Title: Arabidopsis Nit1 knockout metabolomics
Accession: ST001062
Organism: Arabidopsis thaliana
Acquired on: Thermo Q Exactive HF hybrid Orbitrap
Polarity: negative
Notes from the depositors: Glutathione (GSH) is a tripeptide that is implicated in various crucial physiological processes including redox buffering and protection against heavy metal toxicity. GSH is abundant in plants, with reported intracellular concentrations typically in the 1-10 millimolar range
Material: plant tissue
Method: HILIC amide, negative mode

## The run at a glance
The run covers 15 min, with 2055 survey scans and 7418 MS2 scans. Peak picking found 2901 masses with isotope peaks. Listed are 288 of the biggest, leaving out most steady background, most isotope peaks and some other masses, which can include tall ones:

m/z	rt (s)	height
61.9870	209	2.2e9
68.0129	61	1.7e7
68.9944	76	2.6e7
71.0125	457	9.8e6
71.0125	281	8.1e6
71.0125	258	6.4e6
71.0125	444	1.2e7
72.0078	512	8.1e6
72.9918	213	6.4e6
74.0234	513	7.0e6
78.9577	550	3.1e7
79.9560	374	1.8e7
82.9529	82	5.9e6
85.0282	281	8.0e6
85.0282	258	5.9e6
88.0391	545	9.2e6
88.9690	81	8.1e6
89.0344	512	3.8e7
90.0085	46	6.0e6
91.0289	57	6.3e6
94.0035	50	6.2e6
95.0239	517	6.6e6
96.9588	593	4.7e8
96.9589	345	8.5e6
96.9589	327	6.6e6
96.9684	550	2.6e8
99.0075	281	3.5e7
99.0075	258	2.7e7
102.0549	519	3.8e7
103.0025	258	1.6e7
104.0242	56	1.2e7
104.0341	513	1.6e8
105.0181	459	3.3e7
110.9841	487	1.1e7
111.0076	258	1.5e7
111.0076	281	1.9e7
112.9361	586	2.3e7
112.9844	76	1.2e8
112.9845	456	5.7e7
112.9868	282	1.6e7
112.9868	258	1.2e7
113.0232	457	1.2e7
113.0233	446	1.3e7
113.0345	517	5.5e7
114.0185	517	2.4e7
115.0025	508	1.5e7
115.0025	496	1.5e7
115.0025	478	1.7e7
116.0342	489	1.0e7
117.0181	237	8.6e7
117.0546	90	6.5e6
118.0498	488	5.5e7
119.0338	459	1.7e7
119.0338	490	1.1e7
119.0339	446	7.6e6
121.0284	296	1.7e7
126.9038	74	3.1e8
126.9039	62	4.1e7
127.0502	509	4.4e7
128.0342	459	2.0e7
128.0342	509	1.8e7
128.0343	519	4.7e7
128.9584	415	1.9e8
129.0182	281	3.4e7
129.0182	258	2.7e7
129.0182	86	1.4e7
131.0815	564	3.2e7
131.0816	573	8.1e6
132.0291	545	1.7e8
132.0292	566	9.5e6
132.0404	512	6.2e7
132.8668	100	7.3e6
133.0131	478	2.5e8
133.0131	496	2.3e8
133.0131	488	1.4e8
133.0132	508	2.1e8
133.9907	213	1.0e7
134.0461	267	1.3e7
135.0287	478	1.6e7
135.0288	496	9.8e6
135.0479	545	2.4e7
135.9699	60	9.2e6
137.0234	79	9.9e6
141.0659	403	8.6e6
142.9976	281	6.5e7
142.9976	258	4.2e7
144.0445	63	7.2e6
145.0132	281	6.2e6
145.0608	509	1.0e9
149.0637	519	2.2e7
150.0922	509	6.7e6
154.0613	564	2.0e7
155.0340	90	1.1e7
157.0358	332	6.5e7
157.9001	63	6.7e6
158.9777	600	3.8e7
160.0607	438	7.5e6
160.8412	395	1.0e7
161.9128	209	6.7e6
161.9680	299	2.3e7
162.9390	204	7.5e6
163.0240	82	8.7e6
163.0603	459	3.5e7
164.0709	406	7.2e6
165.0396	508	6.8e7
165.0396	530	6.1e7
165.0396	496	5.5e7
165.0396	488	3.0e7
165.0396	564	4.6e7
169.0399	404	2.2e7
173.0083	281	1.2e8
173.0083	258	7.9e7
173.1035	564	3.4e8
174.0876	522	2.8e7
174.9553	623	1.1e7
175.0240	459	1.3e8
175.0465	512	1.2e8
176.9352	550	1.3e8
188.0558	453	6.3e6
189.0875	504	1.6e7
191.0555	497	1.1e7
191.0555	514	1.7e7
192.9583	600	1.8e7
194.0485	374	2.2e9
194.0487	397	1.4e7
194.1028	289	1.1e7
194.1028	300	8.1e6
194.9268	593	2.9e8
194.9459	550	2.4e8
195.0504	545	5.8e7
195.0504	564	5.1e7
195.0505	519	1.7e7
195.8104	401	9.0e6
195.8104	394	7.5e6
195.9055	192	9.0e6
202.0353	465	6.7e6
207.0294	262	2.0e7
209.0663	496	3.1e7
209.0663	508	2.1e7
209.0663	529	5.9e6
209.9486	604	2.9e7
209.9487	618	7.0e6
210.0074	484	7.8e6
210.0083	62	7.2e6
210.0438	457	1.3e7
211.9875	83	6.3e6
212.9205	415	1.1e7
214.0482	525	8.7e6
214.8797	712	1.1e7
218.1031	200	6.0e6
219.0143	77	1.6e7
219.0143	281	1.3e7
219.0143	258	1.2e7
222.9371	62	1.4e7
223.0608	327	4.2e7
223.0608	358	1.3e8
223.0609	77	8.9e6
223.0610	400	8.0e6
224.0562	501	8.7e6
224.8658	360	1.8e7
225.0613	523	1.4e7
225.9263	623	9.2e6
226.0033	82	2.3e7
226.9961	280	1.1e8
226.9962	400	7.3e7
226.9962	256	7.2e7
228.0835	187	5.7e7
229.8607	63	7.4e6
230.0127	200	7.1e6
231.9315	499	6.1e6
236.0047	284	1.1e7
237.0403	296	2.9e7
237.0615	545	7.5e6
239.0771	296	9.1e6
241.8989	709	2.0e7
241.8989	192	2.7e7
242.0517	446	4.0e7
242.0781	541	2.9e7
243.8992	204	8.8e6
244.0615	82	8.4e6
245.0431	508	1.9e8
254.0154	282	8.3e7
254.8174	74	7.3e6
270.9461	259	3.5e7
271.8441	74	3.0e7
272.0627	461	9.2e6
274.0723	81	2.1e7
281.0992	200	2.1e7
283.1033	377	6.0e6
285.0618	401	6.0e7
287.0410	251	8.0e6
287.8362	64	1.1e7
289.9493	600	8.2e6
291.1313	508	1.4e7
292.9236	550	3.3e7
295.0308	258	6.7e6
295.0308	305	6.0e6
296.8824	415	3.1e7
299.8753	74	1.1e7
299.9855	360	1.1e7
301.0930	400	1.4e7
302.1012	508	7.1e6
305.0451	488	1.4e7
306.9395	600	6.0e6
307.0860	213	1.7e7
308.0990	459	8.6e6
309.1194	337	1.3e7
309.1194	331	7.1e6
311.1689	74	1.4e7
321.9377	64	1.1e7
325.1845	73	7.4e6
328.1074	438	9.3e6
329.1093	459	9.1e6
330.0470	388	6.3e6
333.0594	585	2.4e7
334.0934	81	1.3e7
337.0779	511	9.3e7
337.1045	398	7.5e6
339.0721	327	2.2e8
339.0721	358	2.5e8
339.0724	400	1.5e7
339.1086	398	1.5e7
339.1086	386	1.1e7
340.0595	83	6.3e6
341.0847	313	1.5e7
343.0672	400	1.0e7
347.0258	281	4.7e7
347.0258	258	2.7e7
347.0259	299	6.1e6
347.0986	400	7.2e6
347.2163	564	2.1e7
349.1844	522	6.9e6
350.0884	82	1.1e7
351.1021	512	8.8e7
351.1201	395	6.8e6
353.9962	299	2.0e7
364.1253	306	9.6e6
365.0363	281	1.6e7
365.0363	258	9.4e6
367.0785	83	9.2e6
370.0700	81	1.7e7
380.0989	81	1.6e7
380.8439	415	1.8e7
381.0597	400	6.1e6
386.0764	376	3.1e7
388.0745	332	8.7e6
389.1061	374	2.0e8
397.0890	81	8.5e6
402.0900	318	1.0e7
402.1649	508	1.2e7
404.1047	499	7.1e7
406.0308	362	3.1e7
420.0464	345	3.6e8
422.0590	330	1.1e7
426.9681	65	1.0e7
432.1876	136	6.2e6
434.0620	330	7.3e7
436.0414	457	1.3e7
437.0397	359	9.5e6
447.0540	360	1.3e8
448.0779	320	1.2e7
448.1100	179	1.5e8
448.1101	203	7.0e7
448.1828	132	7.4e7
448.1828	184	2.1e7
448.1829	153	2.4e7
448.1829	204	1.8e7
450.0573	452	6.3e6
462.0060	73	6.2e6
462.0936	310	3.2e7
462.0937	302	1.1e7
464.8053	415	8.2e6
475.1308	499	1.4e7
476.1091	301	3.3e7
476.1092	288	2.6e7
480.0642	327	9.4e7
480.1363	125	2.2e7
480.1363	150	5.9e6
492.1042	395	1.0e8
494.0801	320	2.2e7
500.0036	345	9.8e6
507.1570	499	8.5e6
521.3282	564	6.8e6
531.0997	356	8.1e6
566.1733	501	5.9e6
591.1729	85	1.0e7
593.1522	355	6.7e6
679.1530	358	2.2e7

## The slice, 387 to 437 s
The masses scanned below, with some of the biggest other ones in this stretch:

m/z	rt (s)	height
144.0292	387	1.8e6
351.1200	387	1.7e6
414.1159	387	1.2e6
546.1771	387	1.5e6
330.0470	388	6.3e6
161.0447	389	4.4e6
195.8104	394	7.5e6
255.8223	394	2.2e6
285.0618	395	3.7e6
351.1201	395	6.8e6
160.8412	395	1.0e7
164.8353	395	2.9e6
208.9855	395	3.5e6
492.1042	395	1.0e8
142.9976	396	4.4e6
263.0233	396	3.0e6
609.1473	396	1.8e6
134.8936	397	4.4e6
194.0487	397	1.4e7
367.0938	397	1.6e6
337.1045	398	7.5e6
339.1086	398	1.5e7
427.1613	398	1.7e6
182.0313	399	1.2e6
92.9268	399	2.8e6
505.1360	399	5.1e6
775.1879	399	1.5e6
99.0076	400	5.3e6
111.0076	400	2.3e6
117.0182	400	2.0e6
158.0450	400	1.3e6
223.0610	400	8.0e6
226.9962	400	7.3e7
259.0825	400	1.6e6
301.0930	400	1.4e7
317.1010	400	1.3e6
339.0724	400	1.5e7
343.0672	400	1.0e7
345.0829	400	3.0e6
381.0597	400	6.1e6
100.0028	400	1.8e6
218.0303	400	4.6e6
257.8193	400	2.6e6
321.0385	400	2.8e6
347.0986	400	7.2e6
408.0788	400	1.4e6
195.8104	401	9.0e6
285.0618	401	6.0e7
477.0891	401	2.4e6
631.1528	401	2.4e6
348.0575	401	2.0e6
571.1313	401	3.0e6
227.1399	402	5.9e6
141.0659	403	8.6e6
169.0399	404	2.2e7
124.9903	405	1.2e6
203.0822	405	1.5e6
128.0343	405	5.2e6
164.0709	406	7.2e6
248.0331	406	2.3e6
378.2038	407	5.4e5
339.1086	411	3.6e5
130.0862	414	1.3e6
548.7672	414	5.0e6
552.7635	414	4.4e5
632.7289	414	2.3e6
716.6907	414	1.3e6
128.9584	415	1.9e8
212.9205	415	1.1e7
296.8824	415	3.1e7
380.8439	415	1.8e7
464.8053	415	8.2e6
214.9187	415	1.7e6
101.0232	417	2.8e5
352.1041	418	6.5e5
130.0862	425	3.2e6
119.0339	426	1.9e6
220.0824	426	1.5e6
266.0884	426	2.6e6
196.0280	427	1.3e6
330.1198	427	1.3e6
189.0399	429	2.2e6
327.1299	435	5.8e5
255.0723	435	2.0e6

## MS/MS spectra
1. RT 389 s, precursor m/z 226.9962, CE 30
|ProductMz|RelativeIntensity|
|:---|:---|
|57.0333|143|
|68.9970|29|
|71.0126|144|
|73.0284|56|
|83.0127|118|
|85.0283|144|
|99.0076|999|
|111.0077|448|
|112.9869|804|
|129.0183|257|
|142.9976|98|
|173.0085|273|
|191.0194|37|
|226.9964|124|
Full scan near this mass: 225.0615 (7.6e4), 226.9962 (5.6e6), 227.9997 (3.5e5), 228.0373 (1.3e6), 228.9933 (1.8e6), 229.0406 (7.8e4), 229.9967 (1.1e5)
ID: Ion C6H8ClO7-, likely [M-H]- of C6H9ClO7; structure open. Confidence 0.81.
Candidates, with the chance of each: O=C1OC(C(O)CO)C2(O)OC12O as [M+Cl]- 0.08; 5-[(1S)-1,2-dihydroxyethyl]-4-hydroperoxyoxolane-2,3-dione, O=C1OC(C(O)CO)C(OO)C1=O as [M+Cl]- 0.07; 5-[(1S)-1,2-dihydroxyethyl]-3,3-dihydroxyoxolane-2,4-dione, O=C1OC(C(O)CO)C(=O)C1(O)O as [M+Cl]- 0.06; O=C(O)C(O)C(O)C(Cl)C(O)C(=O)O as [M-H]- (in silico) 0.04; something else 0.75
Fragment ions: m/z 57.0333 C3H5O- (C3H3ClO6 lost); m/z 71.0126 C3H3O2- (C3H5ClO5 lost); m/z 73.0284 C3H5O2- (C3H3ClO5 lost); m/z 83.0127 C4H3O2- (C2H5ClO5 lost); m/z 85.0283 C4H5O2- (C2H3ClO5 lost); m/z 99.0076 C4H3O3- (C2H5ClO4 lost); m/z 111.0077 C5H3O3-; m/z 112.9869 C4HO4-; m/z 129.0183 C5H5O4- (CH3ClO3 lost); m/z 142.9976 C5H3O5-; m/z 173.0085 C6H5O6-; m/z 226.9964 C6H8ClO7- precursor

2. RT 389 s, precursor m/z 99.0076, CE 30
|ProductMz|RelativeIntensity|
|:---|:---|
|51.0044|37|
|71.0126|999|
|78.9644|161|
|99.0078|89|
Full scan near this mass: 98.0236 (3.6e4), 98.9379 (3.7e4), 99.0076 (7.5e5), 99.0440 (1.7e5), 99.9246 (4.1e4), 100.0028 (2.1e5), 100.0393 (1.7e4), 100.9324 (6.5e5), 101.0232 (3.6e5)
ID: Appears at about the same time as scan 1, whose fragments include this mass, so it may be a piece formed before the scan. Going by this scan only: Ion formula probably C4H3O3-. This scan alone may not settle the call. Confidence 0.90.
Fragment ions: m/z 71.0126 C3H3O2- (CO lost); m/z 99.0078 C4H3O3- precursor

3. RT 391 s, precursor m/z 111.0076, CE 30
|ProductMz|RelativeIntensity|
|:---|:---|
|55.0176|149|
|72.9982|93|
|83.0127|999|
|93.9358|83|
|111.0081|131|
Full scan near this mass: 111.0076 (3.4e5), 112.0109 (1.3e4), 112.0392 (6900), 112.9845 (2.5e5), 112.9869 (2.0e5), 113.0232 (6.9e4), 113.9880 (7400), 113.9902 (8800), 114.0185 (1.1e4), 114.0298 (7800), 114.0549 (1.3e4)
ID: Comes out with scan 1, whose fragments include this mass, so it may be a piece broken off in the ion source. From this scan alone: Ion C5H3O3-, likely [M-H]- of C5H4O3; structure open. This scan alone may not settle the call. Confidence 0.77.
Fragment ions: m/z 55.0176 C3H3O- (C2O2 lost); m/z 83.0127 C4H3O2- (CO lost); m/z 111.0081 C5H3O3- precursor

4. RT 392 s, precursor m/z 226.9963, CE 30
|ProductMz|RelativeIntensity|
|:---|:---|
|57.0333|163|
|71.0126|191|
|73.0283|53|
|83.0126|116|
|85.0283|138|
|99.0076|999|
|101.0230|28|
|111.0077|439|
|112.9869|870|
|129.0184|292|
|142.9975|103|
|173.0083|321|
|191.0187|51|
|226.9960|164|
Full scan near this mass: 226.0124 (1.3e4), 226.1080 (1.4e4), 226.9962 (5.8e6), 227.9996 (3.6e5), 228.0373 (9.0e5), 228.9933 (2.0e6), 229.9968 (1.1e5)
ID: Ion C6H8ClO7-, likely [M-H]- of C6H9ClO7; structure open. Confidence 0.81.
Candidates, with the chance of each: O=C1OC(C(O)CO)C2(O)OC12O as [M+Cl]- 0.08; 5-[(1S)-1,2-dihydroxyethyl]-4-hydroperoxyoxolane-2,3-dione, O=C1OC(C(O)CO)C(OO)C1=O as [M+Cl]- 0.07; 5-[(1S)-1,2-dihydroxyethyl]-3,3-dihydroxyoxolane-2,4-dione, O=C1OC(C(O)CO)C(=O)C1(O)O as [M+Cl]- 0.06; O=C(O)C(O)C(O)C(Cl)C(O)C(=O)O as [M-H]- (in silico) 0.04; something else 0.75
Fragment ions: m/z 57.0333 C3H5O- (C3H3ClO6 lost); m/z 71.0126 C3H3O2- (C3H5ClO5 lost); m/z 73.0283 C3H5O2- (C3H3ClO5 lost); m/z 83.0126 C4H3O2- (C2H5ClO5 lost); m/z 85.0283 C4H5O2- (C2H3ClO5 lost); m/z 99.0076 C4H3O3- (C2H5ClO4 lost); m/z 111.0077 C5H3O3-; m/z 112.9869 C4HO4-; m/z 129.0184 C5H5O4- (CH3ClO3 lost); m/z 142.9975 C5H3O5-; m/z 173.0083 C6H5O6-; m/z 191.0187 C6H7O7- (HCl lost); m/z 226.9960 C6H8ClO7- precursor

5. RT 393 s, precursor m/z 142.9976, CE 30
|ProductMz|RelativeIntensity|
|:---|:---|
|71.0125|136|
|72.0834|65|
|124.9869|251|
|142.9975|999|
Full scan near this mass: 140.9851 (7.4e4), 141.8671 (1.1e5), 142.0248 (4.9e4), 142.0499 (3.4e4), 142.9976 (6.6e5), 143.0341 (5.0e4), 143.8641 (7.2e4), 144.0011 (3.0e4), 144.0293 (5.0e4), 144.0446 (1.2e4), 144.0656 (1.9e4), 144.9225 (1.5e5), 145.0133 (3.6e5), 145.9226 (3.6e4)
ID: Ion formula probably C5H3O5-. Confidence 0.65.
Fragment ions: m/z 71.0125 C3H3O2- (C2O3 lost); m/z 142.9975 C5H3O5- precursor

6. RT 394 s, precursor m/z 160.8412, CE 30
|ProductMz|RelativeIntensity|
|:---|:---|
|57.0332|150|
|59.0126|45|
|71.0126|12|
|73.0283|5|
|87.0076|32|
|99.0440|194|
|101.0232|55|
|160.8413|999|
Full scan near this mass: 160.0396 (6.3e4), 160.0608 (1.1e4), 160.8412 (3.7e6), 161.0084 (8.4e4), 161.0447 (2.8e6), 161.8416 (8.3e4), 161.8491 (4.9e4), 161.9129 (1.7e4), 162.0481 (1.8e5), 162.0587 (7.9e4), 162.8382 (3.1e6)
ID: No annotation.

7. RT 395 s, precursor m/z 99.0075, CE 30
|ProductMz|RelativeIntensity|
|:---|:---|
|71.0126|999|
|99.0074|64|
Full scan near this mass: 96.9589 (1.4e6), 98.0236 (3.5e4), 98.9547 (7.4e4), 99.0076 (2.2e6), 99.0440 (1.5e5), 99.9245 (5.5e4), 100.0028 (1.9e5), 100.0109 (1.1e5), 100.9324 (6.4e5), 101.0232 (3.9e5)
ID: Elutes with scan 1, whose fragments include this mass, so it may be a piece formed before the scan. From this scan alone: Ion formula C4H3O3-; adduct and structure open. This scan alone may not settle the call. Confidence 0.98.
Fragment ions: m/z 71.0126 C3H3O2- (CO lost); m/z 99.0074 C4H3O3- precursor

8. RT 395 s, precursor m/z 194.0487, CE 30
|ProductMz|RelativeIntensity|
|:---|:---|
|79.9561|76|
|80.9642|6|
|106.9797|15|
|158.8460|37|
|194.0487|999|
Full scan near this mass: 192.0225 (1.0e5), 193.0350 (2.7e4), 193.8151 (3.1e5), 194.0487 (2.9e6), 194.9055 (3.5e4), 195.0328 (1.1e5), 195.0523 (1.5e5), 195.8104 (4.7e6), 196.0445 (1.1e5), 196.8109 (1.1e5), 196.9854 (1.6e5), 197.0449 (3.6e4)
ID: [M-H]- of C6H13NO4S, probably MES, O=S(=O)(O)CCN1CCOCC1. Confidence 0.81.
Candidates for C6H13NO4S [M-H]-, with the chance of each: MES, O=S(=O)(O)CCN1CCOCC1 0.81; something else 0.19
Fragment ions: m/z 80.9642 HO3S- (C6H11NO lost); m/z 106.9797 C2H3O3S- (C4H9NO lost); m/z 194.0487 C6H12NO4S- precursor

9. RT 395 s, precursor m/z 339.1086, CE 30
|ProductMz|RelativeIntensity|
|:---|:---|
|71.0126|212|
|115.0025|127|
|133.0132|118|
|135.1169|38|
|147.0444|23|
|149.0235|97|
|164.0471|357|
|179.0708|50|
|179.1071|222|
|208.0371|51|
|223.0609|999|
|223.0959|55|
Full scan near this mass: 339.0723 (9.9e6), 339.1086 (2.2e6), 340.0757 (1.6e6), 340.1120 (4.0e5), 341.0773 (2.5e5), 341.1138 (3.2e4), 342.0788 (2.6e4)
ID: Ion C16H19O8-, likely [M-H]- of C16H20O8; structure open. Confidence 0.85. The spectrum may be mixed.
Fragment ions: m/z 71.0126 C3H3O2-; m/z 115.0025 C4H3O4-; m/z 133.0132 C4H5O5-; m/z 149.0235 C8H5O3- (C8H14O5 lost); m/z 179.0708 C10H11O3- (C6H8O5 lost); m/z 179.1071 C11H15O2- (C5H4O6 lost); m/z 223.0609 C11H11O5- (C5H8O3 lost); m/z 223.0959 C12H15O4- (C4H4O4 lost)

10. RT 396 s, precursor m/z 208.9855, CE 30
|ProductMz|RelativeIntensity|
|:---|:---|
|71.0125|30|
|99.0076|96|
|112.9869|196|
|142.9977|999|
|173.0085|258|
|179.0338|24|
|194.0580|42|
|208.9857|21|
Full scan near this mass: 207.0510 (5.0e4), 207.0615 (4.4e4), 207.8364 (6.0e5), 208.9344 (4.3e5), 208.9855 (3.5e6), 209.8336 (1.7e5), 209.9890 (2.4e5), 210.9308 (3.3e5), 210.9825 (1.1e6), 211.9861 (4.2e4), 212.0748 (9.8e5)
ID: [M+Cl]- of C6H6O6; a weak lead is Dehydroascorbic acid, O=C1OC(C(O)CO)C(=O)C1=O or something close to it. Confidence 0.56.
Candidates for C6H6O6 [M+Cl]-, with the chance of each: Dehydroascorbic acid, O=C1OC(C(O)CO)C(=O)C1=O 0.40; something else 0.60
Fragment ions: m/z 99.0076 C4H3O3- (C2H3ClO3 lost); m/z 112.9869 C4HO4- (C2H5ClO2 lost); m/z 142.9977 C5H3O5- (CH3ClO lost); m/z 173.0085 C6H5O6- (HCl lost); m/z 208.9857 C6H6ClO6- precursor

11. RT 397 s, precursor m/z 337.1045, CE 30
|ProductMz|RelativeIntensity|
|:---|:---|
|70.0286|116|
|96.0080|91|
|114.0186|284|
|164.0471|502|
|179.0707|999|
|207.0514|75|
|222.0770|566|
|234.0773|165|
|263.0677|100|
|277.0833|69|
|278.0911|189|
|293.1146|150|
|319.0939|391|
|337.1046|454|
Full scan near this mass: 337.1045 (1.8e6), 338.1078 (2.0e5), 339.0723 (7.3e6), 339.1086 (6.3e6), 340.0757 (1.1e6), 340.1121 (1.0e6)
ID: Ion formula C15H17N2O7-; adduct and structure open. Confidence 0.99.
Fragment ions: m/z 70.0286 C3H4NO-; m/z 96.0080 C4H2NO2-; m/z 114.0186 C4H4NO3-; m/z 179.0707 C10H11O3- (C5H6N2O4 lost); m/z 222.0770 C11H12NO4- (C4H5NO3 lost); m/z 234.0773 C12H12NO4- (C3H5NO3 lost); m/z 277.0833 C13H13N2O5- (C2H4O2 lost); m/z 293.1146 C14H17N2O5- (CO2 lost); m/z 319.0939 C15H15N2O6- (H2O lost); m/z 337.1046 C15H17N2O7- precursor

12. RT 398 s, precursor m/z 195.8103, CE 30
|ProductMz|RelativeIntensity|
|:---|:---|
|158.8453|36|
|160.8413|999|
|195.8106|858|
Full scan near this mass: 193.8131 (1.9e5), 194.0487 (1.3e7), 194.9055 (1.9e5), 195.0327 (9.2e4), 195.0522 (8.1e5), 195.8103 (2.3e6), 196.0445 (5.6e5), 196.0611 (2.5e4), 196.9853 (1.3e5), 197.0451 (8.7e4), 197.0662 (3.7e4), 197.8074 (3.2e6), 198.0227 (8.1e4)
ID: Reads as inorganic or metal-containing ion. This scan alone may not settle the call. Confidence 0.78.

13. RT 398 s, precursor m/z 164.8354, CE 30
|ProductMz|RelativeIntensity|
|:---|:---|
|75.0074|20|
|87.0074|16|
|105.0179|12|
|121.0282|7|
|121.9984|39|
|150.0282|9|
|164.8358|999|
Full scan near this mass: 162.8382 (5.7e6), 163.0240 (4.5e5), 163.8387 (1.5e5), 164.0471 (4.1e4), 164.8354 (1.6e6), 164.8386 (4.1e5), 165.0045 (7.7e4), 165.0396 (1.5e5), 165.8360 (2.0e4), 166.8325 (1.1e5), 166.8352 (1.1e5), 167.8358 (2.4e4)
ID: Unknown.

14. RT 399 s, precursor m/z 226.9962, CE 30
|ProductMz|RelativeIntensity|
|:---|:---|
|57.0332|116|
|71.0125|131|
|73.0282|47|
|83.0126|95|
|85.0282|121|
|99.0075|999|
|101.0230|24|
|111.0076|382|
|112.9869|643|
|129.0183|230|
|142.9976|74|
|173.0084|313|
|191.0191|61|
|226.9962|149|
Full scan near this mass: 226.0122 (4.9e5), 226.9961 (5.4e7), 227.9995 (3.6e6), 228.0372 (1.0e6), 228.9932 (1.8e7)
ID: Ion C6H8ClO7-, likely [M-H]- of C6H9ClO7; structure open. Confidence 0.81.
Candidates, with the chance of each: O=C1OC(C(O)CO)C2(O)OC12O as [M+Cl]- 0.08; 5-[(1S)-1,2-dihydroxyethyl]-4-hydroperoxyoxolane-2,3-dione, O=C1OC(C(O)CO)C(OO)C1=O as [M+Cl]- 0.07; 5-[(1S)-1,2-dihydroxyethyl]-3,3-dihydroxyoxolane-2,4-dione, O=C1OC(C(O)CO)C(=O)C1(O)O as [M+Cl]- 0.06; O=C(O)C(O)C(O)C(Cl)C(O)C(=O)O as [M-H]- (in silico) 0.04; something else 0.75
Fragment ions: m/z 57.0332 C3H5O- (C3H3ClO6 lost); m/z 71.0125 C3H3O2- (C3H5ClO5 lost); m/z 73.0282 C3H5O2- (C3H3ClO5 lost); m/z 83.0126 C4H3O2- (C2H5ClO5 lost); m/z 85.0282 C4H5O2- (C2H3ClO5 lost); m/z 99.0075 C4H3O3- (C2H5ClO4 lost); m/z 111.0076 C5H3O3-; m/z 112.9869 C4HO4-; m/z 129.0183 C5H5O4- (CH3ClO3 lost); m/z 142.9976 C5H3O5-; m/z 173.0084 C6H5O6-; m/z 191.0191 C6H7O7- (HCl lost); m/z 226.9962 C6H8ClO7- precursor

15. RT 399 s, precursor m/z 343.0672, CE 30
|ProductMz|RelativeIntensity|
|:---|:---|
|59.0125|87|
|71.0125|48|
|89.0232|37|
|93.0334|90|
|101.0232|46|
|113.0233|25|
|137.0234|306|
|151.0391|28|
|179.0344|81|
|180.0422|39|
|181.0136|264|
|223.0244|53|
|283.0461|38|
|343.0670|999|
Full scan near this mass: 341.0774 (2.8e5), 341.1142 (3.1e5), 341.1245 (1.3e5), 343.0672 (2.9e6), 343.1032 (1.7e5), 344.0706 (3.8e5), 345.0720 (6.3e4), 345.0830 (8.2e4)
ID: Ion formula C14H15O10-; adduct and structure open. Confidence 0.99.
Fragment ions: m/z 59.0125 C2H3O2-; m/z 71.0125 C3H3O2-; m/z 89.0232 C3H5O3-; m/z 93.0334 C6H5O-; m/z 101.0232 C4H5O3-; m/z 113.0233 C5H5O3-; m/z 137.0234 C7H5O3-; m/z 151.0391 C8H7O3- (C6H8O7 lost); m/z 179.0344 C9H7O4- (C5H8O6 lost); m/z 181.0136 C8H5O5- (C6H10O5 lost); m/z 223.0244 C10H7O6- (C4H8O4 lost); m/z 283.0461 C12H11O8- (C2H4O2 lost); m/z 343.0670 C14H15O10- precursor

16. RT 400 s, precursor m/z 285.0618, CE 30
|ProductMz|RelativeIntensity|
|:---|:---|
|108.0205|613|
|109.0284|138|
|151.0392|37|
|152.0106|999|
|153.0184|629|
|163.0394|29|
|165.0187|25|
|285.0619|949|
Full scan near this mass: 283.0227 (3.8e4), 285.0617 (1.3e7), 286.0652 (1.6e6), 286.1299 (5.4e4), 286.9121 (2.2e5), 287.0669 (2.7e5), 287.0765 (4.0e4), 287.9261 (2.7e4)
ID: [M-H]- of C12H14O8; a weak lead is O=C(O)c1cc(OC2OCC(O)C(O)C2O)ccc1O or something close to it. Confidence 0.53.
Candidates for C12H14O8 [M-H]-, with the chance of each: O=C(O)c1cc(OC2OCC(O)C(O)C2O)ccc1O 0.41; 2,3-dihydroxybenzoic acid, O=C(O)c1cccc(OC2OCC(O)C(O)C2O)c1O 0.04; something else 0.55
Fragment ions: m/z 109.0284 C6H5O2- (C6H8O6 lost); m/z 153.0184 C7H5O4- (C5H8O4 lost); m/z 285.0619 C12H13O8- precursor

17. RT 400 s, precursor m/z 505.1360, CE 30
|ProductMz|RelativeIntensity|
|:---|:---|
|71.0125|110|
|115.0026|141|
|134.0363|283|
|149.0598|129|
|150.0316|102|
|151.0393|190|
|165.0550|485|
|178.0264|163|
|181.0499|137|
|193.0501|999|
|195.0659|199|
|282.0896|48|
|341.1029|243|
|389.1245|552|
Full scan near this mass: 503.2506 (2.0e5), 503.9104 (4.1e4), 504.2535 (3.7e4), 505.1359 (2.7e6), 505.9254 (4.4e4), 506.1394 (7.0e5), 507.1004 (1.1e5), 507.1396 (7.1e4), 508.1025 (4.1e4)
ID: [M-H]- of C24H26O12; best candidate, uncertain: Feruloylmalate(4-O-8)Coniferyl alcohol-2, COc1cc(C(O)C(CO)Oc2ccc(C=CC(=O)OC(CC(=O)O)C(=O)O)cc2OC)ccc1O. Confidence 0.65.
Candidates for C24H26O12 [M-H]-, with the chance of each: Feruloylmalate(4-O-8)Coniferyl alcohol-2, COc1cc(C(O)C(CO)Oc2ccc(C=CC(=O)OC(CC(=O)O)C(=O)O)cc2OC)ccc1O 0.65; something else 0.35
Fragment ions: m/z 71.0125 C3H3O2-; m/z 115.0026 C4H3O4-; m/z 149.0598 C9H9O2-; m/z 151.0393 C8H7O3-; m/z 165.0550 C9H9O3-; m/z 181.0499 C9H9O4-; m/z 193.0501 C10H9O4-; m/z 195.0659 C10H11O4-; m/z 389.1245 C20H21O8- (C4H4O4 lost)

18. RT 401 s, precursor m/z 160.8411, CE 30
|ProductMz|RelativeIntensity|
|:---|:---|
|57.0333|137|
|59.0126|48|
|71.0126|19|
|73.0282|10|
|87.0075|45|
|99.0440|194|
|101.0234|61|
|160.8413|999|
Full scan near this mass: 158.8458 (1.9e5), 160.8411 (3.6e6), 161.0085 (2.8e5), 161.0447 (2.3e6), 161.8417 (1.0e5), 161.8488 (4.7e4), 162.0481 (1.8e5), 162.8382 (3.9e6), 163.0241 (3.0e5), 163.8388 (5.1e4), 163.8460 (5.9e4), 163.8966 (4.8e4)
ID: Not annotated.

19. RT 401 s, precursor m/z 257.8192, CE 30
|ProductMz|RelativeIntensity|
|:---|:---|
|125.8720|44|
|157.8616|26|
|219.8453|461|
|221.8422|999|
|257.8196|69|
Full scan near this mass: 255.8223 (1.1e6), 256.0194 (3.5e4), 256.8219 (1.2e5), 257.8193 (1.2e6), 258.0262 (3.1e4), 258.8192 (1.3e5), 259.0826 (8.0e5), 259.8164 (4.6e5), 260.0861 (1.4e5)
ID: Reads as inorganic or metal-containing ion. This scan alone may not settle the call. Confidence 0.78.

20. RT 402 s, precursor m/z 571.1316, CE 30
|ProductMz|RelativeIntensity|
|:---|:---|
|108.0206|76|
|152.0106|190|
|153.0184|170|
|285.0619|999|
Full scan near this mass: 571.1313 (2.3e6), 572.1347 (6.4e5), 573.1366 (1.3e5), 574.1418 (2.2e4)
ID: Elutes with scan 16, and together they fit one molecule, C12H14O8, as [M-H]- there and [2M-H]- here. That would make the ion C24H27O16-.
Fragment ions: m/z 153.0184 C7H5O4-; m/z 285.0619 C12H13O8-

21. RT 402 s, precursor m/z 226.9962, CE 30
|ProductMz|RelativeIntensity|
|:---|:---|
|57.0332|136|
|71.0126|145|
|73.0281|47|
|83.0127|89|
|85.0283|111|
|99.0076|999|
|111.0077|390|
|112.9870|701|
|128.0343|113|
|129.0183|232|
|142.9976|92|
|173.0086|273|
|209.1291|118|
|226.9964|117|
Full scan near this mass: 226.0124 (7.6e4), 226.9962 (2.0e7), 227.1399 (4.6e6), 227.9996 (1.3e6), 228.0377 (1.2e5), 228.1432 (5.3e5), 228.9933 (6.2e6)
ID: Ion C6H8ClO7-, likely [M-H]- of C6H9ClO7; structure open. Confidence 0.80.
Candidates, with the chance of each: O=C1OC(C(O)CO)C2(O)OC12O as [M+Cl]- 0.08; 5-[(1S)-1,2-dihydroxyethyl]-4-hydroperoxyoxolane-2,3-dione, O=C1OC(C(O)CO)C(OO)C1=O as [M+Cl]- 0.07; 5-[(1S)-1,2-dihydroxyethyl]-3,3-dihydroxyoxolane-2,4-dione, O=C1OC(C(O)CO)C(=O)C1(O)O as [M+Cl]- 0.06; O=C(O)C(O)C(O)C(Cl)C(O)C(=O)O as [M-H]- (in silico) 0.04; something else 0.75
Fragment ions: m/z 57.0332 C3H5O- (C3H3ClO6 lost); m/z 71.0126 C3H3O2- (C3H5ClO5 lost); m/z 73.0281 C3H5O2- (C3H3ClO5 lost); m/z 83.0127 C4H3O2- (C2H5ClO5 lost); m/z 85.0283 C4H5O2- (C2H3ClO5 lost); m/z 99.0076 C4H3O3- (C2H5ClO4 lost); m/z 111.0077 C5H3O3-; m/z 112.9870 C4HO4-; m/z 129.0183 C5H5O4- (CH3ClO3 lost); m/z 142.9976 C5H3O5-; m/z 173.0086 C6H5O6-; m/z 226.9964 C6H8ClO7- precursor

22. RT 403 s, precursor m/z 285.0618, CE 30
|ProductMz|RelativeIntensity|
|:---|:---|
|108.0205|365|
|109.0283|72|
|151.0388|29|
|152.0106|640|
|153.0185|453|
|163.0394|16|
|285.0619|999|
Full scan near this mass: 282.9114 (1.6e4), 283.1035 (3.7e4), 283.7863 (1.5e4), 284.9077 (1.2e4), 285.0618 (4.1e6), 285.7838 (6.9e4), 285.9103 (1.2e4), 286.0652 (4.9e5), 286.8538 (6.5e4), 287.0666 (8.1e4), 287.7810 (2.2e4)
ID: [M-H]- of C12H14O8; a weak lead is O=C(O)c1cc(OC2OCC(O)C(O)C2O)ccc1O or something close to it. Confidence 0.53.
Candidates for C12H14O8 [M-H]-, with the chance of each: O=C(O)c1cc(OC2OCC(O)C(O)C2O)ccc1O 0.41; 2,3-dihydroxybenzoic acid, O=C(O)c1cccc(OC2OCC(O)C(O)C2O)c1O 0.04; something else 0.55
Fragment ions: m/z 109.0283 C6H5O2- (C6H8O6 lost); m/z 151.0388 C8H7O3- (C4H6O5 lost); m/z 153.0185 C7H5O4- (C5H8O4 lost); m/z 285.0619 C12H13O8- precursor

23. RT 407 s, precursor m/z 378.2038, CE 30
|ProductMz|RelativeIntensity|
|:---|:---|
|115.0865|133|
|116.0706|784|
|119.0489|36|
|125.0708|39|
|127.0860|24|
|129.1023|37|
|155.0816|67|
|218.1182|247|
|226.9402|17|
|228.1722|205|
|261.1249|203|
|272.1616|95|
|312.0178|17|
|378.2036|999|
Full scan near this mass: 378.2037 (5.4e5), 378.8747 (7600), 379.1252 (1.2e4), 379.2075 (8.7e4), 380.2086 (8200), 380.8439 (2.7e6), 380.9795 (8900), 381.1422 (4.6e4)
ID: Ion formula C19H28N3O5-; adduct and structure open. Confidence 1.00.
Fragment ions: m/z 115.0865 C5H11N2O-; m/z 116.0706 C5H10NO2-; m/z 119.0489 C8H7O-; m/z 125.0708 C6H9N2O-; m/z 129.1023 C6H13N2O-; m/z 155.0816 C7H11N2O2-; m/z 218.1182 C13H16NO2- (C6H12N2O3 lost); m/z 228.1722 C16H22N- (C3H6N2O5 lost); m/z 378.2036 C19H28N3O5- precursor

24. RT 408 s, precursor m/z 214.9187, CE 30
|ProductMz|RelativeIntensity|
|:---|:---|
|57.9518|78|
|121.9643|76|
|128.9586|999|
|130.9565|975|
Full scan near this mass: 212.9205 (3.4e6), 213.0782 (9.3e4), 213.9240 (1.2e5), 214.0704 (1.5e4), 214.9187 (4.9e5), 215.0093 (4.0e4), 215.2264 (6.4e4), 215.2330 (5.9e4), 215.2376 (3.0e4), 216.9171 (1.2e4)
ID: Reads as inorganic or metal-containing ion. Confidence 0.65.

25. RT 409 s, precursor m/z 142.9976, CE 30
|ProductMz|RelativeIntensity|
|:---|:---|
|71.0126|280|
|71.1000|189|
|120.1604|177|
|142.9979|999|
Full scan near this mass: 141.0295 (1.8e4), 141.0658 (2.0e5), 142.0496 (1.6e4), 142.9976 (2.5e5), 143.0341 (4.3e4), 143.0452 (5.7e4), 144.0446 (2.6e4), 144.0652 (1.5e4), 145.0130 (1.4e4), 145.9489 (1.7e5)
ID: Ion formula probably C5H3O5-.

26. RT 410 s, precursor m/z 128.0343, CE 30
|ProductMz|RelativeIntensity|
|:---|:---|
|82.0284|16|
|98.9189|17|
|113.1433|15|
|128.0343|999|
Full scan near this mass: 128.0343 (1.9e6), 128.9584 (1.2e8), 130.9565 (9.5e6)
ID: Ion formula probably C5H6NO3-.

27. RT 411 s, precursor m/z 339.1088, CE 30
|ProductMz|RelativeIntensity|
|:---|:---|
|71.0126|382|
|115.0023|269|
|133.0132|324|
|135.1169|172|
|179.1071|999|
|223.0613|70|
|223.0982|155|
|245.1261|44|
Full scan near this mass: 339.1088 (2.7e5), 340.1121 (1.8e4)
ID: Ion C16H19O8-, likely [M-H]- of C16H20O8; structure open. Confidence 0.86.
Fragment ions: m/z 71.0126 C3H3O2-; m/z 115.0023 C4H3O4-; m/z 133.0132 C4H5O5-; m/z 135.1169 C10H15-; m/z 179.1071 C11H15O2- (C5H4O6 lost); m/z 223.0613 C11H11O5- (C5H8O3 lost)

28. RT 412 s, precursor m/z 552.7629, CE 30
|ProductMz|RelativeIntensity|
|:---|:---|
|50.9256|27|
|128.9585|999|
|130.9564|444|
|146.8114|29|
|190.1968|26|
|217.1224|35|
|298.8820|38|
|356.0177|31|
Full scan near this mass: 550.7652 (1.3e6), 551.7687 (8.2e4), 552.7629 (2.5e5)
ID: Reads as inorganic or metal-containing ion. Confidence 0.80.

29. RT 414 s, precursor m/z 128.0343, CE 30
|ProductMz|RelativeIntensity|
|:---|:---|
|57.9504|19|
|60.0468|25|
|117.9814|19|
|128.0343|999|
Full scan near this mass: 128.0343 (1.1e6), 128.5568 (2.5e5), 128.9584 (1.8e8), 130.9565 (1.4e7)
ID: Ion formula probably C5H6NO3-.

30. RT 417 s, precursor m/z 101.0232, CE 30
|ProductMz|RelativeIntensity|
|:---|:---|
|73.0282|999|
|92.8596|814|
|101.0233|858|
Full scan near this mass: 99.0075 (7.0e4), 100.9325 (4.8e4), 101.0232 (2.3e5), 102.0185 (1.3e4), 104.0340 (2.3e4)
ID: Ion formula probably C4H5O3-. This scan alone may not settle the call. Confidence 0.88.
Fragment ions: m/z 73.0282 C3H5O2- (CO lost); m/z 101.0233 C4H5O3- precursor

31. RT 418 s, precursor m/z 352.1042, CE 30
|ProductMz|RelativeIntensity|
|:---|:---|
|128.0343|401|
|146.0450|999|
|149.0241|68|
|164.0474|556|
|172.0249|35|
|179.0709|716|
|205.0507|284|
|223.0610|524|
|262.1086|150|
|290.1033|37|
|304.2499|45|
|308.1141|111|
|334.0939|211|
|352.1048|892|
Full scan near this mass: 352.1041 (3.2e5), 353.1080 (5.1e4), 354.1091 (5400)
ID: Precursor loses CO2 to 308.1141, C5H7NO3 to 223.0610. Tentative formulas, best first: C16H18NO8-, score 0.62. If right, neutral C16H19NO8, [M-H]-. Under C16H18NO8-: assigned ions: 308.1141 C15H18NO6-, 262.1086 C14H16NO4-, 179.0709 C10H11O3-, 149.0241 C8H5O3-, 146.0450 C5H8NO4-, 128.0343 C5H6NO3-.

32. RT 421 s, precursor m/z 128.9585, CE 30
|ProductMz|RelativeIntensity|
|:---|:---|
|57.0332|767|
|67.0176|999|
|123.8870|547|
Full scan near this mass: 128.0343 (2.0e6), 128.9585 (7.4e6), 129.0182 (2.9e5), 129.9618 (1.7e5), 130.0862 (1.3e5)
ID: Ion formula probably C3HN2S2-. Much of the strong signal is not assigned to this ion.

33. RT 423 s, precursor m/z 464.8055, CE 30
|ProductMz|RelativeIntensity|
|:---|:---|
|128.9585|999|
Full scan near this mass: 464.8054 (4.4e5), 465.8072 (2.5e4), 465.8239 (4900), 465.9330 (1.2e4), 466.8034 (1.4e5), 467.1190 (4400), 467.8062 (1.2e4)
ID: Reads as inorganic or metal-containing ion. Confidence 0.65.

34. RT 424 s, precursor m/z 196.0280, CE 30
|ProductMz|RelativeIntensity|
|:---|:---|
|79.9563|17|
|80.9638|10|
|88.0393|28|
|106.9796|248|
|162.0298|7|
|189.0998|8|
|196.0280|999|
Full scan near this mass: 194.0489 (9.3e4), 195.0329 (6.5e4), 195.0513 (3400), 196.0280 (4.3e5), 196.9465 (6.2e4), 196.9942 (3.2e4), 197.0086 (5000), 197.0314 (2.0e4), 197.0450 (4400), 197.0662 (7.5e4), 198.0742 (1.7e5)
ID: Ion C5H10NO5S-, likely [M-H]- of C5H11NO5S; structure open. Confidence 0.86.
Candidates for C5H11NO5S [M-H]-, with the chance of each: CN(CCS(=O)(=O)O)CC(=O)O (in silico) 0.14; Tauropine, CC(NCCS(=O)(=O)O)C(=O)O 0.13; something else 0.73
Fragment ions: m/z 80.9638 HO3S- (C5H9NO2 lost); m/z 88.0393 C3H6NO2- (C2H4O3S lost); m/z 106.9796 C2H3O3S- (C3H7NO2 lost); m/z 196.0280 C5H10NO5S- precursor

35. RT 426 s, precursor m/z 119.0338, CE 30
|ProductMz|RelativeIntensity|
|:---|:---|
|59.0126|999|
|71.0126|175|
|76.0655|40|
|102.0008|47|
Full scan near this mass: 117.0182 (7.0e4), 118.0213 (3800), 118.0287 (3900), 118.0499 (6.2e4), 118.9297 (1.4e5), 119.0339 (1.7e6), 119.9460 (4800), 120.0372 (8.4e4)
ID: Ion formula probably C4H7O4-. Confidence 0.52.
Fragment ions: m/z 59.0126 C2H3O2- (C2H4O2 lost); m/z 71.0126 C3H3O2- (CH4O2 lost)

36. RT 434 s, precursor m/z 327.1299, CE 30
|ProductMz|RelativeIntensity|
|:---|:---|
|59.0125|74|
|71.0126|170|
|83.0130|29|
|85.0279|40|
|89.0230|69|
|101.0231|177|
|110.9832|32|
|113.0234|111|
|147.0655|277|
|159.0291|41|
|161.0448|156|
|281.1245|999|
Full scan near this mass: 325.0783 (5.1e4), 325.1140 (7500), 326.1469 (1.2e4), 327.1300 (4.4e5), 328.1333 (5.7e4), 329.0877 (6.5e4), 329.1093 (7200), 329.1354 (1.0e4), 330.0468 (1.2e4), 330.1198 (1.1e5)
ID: Ion formula C12H23O10-; adduct and structure open. Confidence 1.00.
Fragment ions: m/z 59.0125 C2H3O2-; m/z 71.0126 C3H3O2-; m/z 89.0230 C3H5O3-; m/z 101.0231 C4H5O3-; m/z 113.0234 C5H5O3-; m/z 147.0655 C6H11O4- (C6H12O6 lost); m/z 159.0291 C6H7O5-; m/z 161.0448 C6H9O5- (C6H14O5 lost); m/z 281.1245 C11H21O8- (CH2O2 lost)

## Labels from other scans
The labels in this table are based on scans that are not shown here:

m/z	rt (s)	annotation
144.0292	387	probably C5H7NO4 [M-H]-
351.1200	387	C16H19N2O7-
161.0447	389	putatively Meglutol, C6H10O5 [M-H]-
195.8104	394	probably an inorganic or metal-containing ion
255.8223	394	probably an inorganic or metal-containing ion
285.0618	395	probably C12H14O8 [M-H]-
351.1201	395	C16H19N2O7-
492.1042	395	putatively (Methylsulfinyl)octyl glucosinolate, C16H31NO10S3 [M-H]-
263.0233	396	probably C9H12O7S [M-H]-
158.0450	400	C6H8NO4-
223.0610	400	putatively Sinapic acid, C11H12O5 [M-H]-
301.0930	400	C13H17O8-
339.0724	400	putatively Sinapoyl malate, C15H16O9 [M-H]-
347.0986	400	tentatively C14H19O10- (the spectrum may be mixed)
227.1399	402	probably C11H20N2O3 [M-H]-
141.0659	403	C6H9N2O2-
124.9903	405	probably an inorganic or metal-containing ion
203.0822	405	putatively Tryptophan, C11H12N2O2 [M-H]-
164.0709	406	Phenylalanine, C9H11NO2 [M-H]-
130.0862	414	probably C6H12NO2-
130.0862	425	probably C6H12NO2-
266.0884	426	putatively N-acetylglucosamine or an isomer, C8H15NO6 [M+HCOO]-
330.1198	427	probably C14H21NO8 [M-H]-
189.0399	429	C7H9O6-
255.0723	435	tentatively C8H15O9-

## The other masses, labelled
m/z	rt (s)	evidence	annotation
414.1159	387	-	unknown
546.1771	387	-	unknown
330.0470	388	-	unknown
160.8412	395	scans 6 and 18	unknown
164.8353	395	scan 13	unknown
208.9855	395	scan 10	tentatively Dehydroascorbic acid or an isomer, C6H6O6 [M+Cl]-
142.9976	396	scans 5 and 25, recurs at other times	tentatively C5H3O5- (perhaps background, or a peak's tail)
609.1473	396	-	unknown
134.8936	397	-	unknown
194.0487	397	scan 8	likely MES, C6H13NO4S [M-H]-, usually a lab contaminant
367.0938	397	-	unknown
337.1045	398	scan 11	C15H17N2O7-
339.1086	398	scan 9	probably C16H20O8 [M-H]- (the spectrum may be mixed)
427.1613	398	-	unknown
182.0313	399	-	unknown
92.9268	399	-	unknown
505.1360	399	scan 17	tentatively Feruloylmalate(4-O-8)Coniferyl alcohol-2, C24H26O12 [M-H]-
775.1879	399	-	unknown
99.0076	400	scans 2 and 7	tentatively C4H3O3-
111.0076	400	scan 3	probably C5H4O3 [M-H]-
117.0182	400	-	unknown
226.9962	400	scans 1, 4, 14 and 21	probably C6H9ClO7 [M-H]-
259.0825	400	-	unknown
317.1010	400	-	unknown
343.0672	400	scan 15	C14H15O10-
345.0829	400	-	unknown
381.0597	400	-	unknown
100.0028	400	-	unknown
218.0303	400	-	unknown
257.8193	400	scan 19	probably an inorganic or metal-containing ion
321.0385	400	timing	probably [M+Cl]- of the molecule that gives 285.0618 (tentatively O=C(O)c1cc(OC2OCC(O)C(O)C2O)ccc1O or an isomer)
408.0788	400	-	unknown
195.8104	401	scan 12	probably an inorganic or metal-containing ion
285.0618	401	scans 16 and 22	tentatively O=C(O)c1cc(OC2OCC(O)C(O)C2O)ccc1O or an isomer, C12H14O8 [M-H]-
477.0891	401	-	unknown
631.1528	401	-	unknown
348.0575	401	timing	probably [M+NO3]- of the molecule that gives 285.0618 (tentatively O=C(O)c1cc(OC2OCC(O)C(O)C2O)ccc1O or an isomer)
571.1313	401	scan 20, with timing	probably [2M-H]- of the molecule that gives 285.0618 (tentatively O=C(O)c1cc(OC2OCC(O)C(O)C2O)ccc1O or an isomer)
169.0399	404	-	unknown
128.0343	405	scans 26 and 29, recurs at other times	tentatively C5H6NO3- (perhaps background, or a peak's tail)
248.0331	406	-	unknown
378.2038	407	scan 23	C19H28N3O5-
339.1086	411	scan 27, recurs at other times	probably C16H20O8 [M-H]- (perhaps background, or a peak's tail)
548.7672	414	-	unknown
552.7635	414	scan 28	probably an inorganic or metal-containing ion
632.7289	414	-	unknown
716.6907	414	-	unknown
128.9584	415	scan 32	tentatively C3HN2S2- (the spectrum may be mixed)
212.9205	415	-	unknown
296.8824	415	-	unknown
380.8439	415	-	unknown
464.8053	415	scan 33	probably an inorganic or metal-containing ion
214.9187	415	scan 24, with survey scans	probably an isotope peak of 212.9205
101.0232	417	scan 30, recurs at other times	tentatively C4H5O3- (perhaps background, or a peak's tail)
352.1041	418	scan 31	unknown
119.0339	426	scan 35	tentatively C4H7O4-
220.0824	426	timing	probably [M-H]- of the molecule that gives 266.0884 (putatively N-acetylglucosamine or an isomer)
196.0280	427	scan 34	probably C5H11NO5S [M-H]-
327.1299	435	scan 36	C12H23O10-

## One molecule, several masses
- At 401 s, 4 masses probably come from one molecule, tentatively O=C(O)c1cc(OC2OCC(O)C(O)C2O)ccc1O or an isomer (C12H14O8): 285.0618 [M-H]-, 321.0385 [M+Cl]-, 348.0575 [M+NO3]- and 571.1313 [2M-H]-.
- At 426 s, 2 masses probably come from one molecule, putatively N-acetylglucosamine or an isomer (C8H15NO6): 266.0884 [M+HCOO]- and 220.0824 [M-H]-.